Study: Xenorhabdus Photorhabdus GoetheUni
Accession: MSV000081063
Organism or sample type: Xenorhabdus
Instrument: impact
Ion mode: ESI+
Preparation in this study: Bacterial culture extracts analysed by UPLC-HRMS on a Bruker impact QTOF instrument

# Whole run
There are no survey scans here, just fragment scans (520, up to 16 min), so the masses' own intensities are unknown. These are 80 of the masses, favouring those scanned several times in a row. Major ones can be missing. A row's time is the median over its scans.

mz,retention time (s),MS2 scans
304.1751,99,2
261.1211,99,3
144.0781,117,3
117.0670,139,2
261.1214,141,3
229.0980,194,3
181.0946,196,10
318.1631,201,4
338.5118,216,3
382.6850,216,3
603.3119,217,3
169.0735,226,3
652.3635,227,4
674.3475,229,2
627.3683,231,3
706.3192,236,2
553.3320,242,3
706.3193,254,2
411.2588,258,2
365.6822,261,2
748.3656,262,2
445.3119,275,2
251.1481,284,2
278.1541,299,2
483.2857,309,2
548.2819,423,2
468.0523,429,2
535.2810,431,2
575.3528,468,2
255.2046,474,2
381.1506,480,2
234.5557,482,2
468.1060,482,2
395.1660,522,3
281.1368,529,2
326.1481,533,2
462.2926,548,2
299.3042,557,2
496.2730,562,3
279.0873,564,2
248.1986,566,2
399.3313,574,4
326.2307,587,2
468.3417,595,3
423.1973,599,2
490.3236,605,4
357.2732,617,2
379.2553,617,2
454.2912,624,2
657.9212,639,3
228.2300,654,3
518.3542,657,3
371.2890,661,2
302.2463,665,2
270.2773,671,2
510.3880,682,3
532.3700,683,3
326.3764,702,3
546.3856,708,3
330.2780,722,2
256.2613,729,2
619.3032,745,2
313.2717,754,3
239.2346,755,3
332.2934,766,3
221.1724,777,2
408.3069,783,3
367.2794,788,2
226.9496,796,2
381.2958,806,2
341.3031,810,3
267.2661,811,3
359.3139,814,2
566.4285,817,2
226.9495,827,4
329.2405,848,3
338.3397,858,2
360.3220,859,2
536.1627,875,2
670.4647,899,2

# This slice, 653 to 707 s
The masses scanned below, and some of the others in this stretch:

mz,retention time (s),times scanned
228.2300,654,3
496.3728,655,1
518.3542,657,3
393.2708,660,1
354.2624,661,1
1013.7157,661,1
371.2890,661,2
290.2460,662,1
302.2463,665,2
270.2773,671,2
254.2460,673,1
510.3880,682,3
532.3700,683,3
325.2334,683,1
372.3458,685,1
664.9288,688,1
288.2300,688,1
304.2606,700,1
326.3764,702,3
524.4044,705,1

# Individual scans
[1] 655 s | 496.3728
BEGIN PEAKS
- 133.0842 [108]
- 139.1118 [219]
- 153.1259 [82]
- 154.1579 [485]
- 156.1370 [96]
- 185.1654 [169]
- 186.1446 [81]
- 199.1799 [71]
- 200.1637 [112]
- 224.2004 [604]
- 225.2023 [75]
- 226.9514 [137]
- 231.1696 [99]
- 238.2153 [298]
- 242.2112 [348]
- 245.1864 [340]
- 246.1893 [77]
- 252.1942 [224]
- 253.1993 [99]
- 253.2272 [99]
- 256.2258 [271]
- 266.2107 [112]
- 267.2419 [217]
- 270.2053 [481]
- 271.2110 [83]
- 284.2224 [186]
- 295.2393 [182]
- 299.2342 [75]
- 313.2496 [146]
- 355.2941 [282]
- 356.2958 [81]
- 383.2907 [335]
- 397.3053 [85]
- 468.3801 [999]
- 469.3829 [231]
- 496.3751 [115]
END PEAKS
The ion is C27H50N3O5+.

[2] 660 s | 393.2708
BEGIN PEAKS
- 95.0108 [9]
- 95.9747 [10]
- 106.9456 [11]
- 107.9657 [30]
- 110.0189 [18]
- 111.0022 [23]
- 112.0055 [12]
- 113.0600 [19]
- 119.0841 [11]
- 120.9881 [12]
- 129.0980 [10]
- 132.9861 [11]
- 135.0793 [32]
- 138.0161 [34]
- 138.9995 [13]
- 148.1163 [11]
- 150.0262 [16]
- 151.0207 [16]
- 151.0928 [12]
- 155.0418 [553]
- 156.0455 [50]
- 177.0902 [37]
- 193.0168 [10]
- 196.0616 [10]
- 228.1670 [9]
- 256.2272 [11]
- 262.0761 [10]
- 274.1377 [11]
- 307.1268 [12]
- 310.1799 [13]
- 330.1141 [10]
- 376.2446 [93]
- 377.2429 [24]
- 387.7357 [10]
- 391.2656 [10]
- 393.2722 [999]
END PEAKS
Neutral losses: NH3 to 376.2446. Tentative formulas, best first: C20H38N2NaO4+, score 0.93. The first would be C20H38N2O4 as [M+Na]+. Assuming C20H38N2NaO4+: fragment formulas: 376.2446 C20H35NNaO4+, 177.0902 C11H13O2+, 155.0418 C4H8N2NaO3+, 135.0793 C9H11O+. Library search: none.

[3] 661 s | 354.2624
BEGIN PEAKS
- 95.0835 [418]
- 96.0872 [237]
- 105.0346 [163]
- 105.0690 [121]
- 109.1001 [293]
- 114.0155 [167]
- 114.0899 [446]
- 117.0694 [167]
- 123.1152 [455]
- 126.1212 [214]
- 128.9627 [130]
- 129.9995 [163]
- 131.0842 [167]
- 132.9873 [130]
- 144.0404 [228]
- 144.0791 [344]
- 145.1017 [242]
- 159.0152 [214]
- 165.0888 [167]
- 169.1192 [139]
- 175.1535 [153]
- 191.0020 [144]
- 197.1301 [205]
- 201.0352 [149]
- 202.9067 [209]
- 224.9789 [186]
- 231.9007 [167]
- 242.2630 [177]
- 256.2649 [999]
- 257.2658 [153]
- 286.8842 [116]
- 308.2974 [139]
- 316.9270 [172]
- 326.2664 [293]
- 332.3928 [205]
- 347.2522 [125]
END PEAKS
Tentative composition C20H36NO4+. Some main peaks are unassigned, so the spectrum may be mixed.

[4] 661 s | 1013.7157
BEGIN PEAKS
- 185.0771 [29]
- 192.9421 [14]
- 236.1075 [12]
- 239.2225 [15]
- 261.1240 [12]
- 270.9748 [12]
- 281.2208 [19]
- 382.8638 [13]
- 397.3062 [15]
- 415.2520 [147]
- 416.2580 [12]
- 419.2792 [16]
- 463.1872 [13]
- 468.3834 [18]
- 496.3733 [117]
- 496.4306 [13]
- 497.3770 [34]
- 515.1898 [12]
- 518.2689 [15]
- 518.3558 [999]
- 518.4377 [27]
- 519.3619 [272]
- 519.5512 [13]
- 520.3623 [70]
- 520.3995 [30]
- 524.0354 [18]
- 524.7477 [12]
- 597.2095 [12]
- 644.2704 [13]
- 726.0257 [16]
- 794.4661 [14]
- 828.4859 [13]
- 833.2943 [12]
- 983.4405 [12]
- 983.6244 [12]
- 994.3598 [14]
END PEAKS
[2M+Na]+ of C27H49N3O5; a weak lead is Xefoampeptide B, CCCCCCCC1CC(=O)NC(CC(C)C)C(=O)NC(CC(C)C)C(=O)NC(C(C)C)C(=O)O1 or something close to it. This ion alone may not settle the call.

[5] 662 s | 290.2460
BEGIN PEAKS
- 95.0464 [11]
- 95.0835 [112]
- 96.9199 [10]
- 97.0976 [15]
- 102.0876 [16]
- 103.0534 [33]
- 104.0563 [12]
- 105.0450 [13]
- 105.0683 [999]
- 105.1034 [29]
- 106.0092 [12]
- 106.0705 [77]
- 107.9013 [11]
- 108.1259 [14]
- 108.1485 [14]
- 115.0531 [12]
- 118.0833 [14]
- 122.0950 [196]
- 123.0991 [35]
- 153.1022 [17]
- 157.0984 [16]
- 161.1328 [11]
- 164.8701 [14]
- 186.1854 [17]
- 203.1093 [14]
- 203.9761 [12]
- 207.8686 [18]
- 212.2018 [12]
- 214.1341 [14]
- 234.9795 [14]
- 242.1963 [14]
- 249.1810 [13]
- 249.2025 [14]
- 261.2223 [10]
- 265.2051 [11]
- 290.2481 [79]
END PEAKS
Tentative formulas, best first: C19H32NO+, score 0.69. The first would be C19H31NO as [M+H]+. Assuming C19H32NO+: fragments: 122.0950 C8H12N+, 105.0683 C8H9+. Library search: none.

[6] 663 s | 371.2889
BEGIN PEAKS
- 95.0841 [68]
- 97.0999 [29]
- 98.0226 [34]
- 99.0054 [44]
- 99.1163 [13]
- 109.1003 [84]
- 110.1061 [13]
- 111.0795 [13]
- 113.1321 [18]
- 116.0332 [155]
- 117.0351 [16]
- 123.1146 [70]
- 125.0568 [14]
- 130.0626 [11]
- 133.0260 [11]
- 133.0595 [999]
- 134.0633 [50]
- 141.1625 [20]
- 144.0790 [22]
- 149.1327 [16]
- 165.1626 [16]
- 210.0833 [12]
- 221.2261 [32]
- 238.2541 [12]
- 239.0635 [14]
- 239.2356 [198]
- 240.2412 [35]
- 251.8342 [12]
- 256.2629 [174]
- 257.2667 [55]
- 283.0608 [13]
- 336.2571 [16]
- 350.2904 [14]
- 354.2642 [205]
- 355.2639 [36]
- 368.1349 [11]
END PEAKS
C20H38N2O4, [M+H]+: C(CCCCCCCCCCCCCC)C(=O)NC(CC(N)=O)C(=O)O or an isomer (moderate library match). Branching and double-bond position are not determined by this spectrum.
Fragment ions:
239.2356 = C16H31O+
165.1626 = C12H21+
133.0595 = C4H9N2O3+
116.0332 = C4H6NO3+
109.1003 = C8H13+
99.1163 = C7H15+
98.0226 = C4H4NO2+
97.0999 = C7H13+
95.0841 = C7H11+

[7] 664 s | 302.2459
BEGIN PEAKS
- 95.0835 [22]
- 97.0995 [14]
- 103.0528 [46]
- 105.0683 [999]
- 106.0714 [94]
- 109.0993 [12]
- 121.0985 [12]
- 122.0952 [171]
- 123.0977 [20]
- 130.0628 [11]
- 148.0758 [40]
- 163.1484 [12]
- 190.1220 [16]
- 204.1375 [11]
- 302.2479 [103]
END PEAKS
The ion is C20H32NO+. Class: Fatty Acyls.
Fragment ions:
302.2479 = precursor
122.0952 = C8H12N+
105.0683 = C8H9+
103.0528 = C8H7+

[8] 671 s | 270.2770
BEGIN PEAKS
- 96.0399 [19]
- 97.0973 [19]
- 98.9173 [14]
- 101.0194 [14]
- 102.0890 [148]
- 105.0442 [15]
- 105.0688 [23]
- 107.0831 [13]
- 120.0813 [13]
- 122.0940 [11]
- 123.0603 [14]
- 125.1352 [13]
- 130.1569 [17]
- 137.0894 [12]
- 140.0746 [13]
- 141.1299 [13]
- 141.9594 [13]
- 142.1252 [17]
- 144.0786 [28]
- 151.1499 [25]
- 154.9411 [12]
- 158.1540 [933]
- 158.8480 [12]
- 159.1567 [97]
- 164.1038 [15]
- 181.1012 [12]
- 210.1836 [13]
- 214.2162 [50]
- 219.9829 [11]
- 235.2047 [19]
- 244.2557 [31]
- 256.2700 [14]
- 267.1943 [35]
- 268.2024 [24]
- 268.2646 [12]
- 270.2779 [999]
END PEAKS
The ion is C17H36NO+. This scan alone may not settle the call.

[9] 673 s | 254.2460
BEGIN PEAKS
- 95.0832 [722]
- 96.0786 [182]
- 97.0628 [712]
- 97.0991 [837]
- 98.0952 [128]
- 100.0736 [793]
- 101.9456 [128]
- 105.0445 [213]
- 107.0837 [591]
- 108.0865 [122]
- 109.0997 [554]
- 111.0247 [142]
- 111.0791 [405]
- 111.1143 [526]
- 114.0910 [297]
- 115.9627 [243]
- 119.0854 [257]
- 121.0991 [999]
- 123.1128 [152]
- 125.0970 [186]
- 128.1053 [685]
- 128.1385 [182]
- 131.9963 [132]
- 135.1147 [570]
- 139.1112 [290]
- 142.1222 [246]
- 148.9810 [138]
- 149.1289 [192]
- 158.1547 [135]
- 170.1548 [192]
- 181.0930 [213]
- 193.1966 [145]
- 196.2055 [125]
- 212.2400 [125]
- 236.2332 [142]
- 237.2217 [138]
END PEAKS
The ion is C16H32NO+.

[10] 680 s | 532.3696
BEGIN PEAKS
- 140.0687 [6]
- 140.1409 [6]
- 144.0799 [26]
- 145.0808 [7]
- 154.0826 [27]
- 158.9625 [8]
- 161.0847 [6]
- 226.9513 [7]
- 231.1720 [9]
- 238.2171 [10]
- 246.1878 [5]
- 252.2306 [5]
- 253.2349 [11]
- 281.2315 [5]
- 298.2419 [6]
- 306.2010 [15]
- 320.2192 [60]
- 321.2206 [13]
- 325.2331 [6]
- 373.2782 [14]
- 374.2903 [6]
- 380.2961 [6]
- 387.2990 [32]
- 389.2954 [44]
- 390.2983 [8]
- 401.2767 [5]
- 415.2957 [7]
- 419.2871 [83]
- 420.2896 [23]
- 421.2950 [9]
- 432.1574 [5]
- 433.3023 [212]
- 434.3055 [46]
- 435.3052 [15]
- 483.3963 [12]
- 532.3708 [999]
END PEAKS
Ion C28H51N3NaO5+, likely [M+Na]+ of C28H51N3O5; structure open.
Fragment ions:
532.3708 = precursor
389.2954 = C20H41N2O5+
373.2782 = C21H38N2NaO2+
320.2192 = C19H30NO3+
231.1720 = C16H23O+
154.0826 = C6H13NNaO2+
144.0799 = C10H10N+

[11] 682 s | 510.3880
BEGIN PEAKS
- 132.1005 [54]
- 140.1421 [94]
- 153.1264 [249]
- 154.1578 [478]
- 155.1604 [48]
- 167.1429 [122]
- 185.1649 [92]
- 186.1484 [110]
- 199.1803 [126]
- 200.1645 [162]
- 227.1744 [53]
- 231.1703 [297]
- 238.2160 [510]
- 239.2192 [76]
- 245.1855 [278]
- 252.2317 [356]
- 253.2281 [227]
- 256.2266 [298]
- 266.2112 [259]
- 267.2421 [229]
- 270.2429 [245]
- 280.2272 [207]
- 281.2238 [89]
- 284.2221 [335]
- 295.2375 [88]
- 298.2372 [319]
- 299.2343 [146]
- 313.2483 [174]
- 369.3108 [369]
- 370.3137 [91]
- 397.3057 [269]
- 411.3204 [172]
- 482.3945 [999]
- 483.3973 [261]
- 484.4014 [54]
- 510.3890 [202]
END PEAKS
Comes out with scan 10, and together they fit one molecule, C28H51N3O5, as [M+Na]+ there and [M+H]+ here. The ion is then C28H52N3O5+.

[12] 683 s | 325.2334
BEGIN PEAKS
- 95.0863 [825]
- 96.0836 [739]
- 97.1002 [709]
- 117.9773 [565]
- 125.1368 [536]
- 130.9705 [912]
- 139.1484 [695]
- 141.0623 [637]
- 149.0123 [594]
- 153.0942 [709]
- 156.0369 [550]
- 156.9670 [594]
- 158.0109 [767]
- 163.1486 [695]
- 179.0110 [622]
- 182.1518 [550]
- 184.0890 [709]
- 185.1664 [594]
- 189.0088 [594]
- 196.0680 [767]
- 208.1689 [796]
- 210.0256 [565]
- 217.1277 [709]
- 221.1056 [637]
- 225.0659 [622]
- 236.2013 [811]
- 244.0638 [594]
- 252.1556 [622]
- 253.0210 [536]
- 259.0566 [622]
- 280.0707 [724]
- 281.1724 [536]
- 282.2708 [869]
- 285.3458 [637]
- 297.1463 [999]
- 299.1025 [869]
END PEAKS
Tentative composition C17H34NaO4+. This ion alone may not settle the call. Some main peaks are unassigned, so the spectrum may be mixed.

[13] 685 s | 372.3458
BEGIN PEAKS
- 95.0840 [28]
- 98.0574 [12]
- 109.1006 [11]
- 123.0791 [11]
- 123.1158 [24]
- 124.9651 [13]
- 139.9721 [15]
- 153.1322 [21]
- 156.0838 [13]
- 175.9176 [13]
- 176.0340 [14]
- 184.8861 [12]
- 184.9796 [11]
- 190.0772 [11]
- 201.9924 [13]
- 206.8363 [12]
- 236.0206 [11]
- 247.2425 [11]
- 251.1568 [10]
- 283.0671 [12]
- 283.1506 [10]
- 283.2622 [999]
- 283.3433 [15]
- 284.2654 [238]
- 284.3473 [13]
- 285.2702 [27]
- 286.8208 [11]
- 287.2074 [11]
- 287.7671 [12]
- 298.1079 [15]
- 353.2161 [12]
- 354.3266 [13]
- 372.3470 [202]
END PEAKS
[M]+ of C22H46NO3; a weak lead is 2-hexadecanoyloxyethyl-(2-hydroxyethyl)-dimethylazanium, CCCCCCCCCCCCCCCC(=O)OCC[N+](C)(C)CCO or something close to it. This scan alone may not settle the call.
Fragment ions:
372.3470 = precursor
283.2622 = C18H35O2+ (C4H11NO lost)

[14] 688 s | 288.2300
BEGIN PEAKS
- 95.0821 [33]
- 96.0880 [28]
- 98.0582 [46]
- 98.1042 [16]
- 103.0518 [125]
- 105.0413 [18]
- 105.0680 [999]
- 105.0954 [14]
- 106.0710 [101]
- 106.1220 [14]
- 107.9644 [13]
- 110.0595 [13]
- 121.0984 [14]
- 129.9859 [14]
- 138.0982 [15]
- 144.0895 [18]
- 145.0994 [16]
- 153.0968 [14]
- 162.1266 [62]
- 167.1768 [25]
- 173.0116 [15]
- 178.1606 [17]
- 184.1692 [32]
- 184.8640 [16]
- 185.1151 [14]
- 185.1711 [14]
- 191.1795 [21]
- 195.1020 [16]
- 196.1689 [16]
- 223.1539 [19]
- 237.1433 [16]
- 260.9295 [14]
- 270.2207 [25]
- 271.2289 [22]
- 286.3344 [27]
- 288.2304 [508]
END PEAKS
Tentative composition C19H30NO+.
Fragment ions:
288.2304 = precursor
162.1266 = C11H16N+
105.0680 = C8H9+
98.0582 = C5H8NO+

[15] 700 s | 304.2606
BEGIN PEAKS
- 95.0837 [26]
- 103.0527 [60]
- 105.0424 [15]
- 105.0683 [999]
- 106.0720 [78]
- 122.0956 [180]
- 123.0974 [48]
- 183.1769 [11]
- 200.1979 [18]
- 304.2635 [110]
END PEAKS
Likely Phenylethylamide 303.3, CCCCCCCCCCCC(=O)NCCc1ccccc1 or a close isomer (C20H33NO, [M+H]+). Class: Fatty Acyls.
Fragment ions:
304.2635 = precursor
122.0956 = C8H12N+
105.0683 = C8H9+
103.0527 = C8H7+

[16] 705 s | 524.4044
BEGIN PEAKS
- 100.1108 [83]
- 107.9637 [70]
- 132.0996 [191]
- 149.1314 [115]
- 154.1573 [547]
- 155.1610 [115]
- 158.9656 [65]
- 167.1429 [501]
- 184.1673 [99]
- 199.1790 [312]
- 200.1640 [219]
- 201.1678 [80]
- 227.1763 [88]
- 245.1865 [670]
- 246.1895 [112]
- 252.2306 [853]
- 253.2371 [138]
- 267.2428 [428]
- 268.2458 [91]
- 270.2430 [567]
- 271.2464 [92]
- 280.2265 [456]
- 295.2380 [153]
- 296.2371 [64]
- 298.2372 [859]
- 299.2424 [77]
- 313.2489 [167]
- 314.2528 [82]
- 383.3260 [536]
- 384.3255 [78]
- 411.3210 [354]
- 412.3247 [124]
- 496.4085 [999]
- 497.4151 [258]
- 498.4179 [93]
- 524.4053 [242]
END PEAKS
Tentative composition C29H54N3O5+. This ion alone may not settle the call.
Fragment ions:
524.4053 = precursor
496.4085 = C28H54N3O4+ (CO lost)
411.3210 = C28H43O2+
383.3260 = C27H43O+
252.2306 = C16H30NO+
227.1763 = C17H23+
199.1790 = C11H23N2O+
184.1673 = C11H22NO+
154.1573 = C10H20N+
149.1314 = C11H17+
100.1108 = C6H14N+

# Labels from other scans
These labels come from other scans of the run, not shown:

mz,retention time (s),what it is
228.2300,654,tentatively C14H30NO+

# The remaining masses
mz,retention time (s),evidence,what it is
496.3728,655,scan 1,probably C27H50N3O5+
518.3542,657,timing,probably [M+Na]+ of the molecule that gives 1013.7157 (tentatively Xefoampeptide B or an isomer)
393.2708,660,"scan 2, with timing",probably [M+Na]+ of the molecule that gives 371.2890 (tentatively CCCCCCCCCCCCCCCC(=O)NC(CC(N)=O)C(=O)O or an isomer)
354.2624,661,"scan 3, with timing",probably [M+H-NH3]+ of the molecule that gives 371.2890 (tentatively CCCCCCCCCCCCCCCC(=O)NC(CC(N)=O)C(=O)O or an isomer)
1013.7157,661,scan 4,"tentatively Xefoampeptide B or an isomer, C27H49N3O5 [2M+Na]+"
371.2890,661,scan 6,"tentatively CCCCCCCCCCCCCCCC(=O)NC(CC(N)=O)C(=O)O or an isomer, C20H38N2O4 [M+H]+"
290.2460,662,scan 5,unlabelled
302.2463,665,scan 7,C20H32NO+
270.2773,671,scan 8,probably C17H36NO+
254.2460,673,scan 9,probably C16H32NO+
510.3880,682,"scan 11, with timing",probably [M+H]+ of the molecule that gives 532.3700 (C28H51N3O5)
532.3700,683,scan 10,probably C28H51N3O5 [M+Na]+
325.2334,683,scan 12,tentatively C17H34NaO4+ (the spectrum may be mixed)
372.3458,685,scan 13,"tentatively 2-hexadecanoyloxyethyl-(2-hydroxyethyl)-dimethylazanium or an isomer, C22H46NO3 [M]+"
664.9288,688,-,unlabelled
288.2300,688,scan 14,tentatively C19H30NO+
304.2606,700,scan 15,"likely Phenylethylamide 303.3 or an isomer, C20H33NO [M+H]+"
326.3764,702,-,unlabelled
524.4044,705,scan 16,tentatively C29H54N3O5+

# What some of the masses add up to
- At 661 s, 2 masses probably come from one molecule, tentatively Xefoampeptide B or an isomer (C27H49N3O5): 1013.7157 [2M+Na]+ and 518.3542 [M+Na]+.
- At 661 s, 3 masses probably come from one molecule, tentatively CCCCCCCCCCCCCCCC(=O)NC(CC(N)=O)C(=O)O or an isomer (C20H38N2O4): 371.2890 [M+H]+, 393.2708 [M+Na]+ and 354.2624 [M+H-NH3]+.
- At 683 s, 2 masses probably come from one molecule, C28H51N3O5: 532.3700 [M+Na]+ and 510.3880 [M+H]+.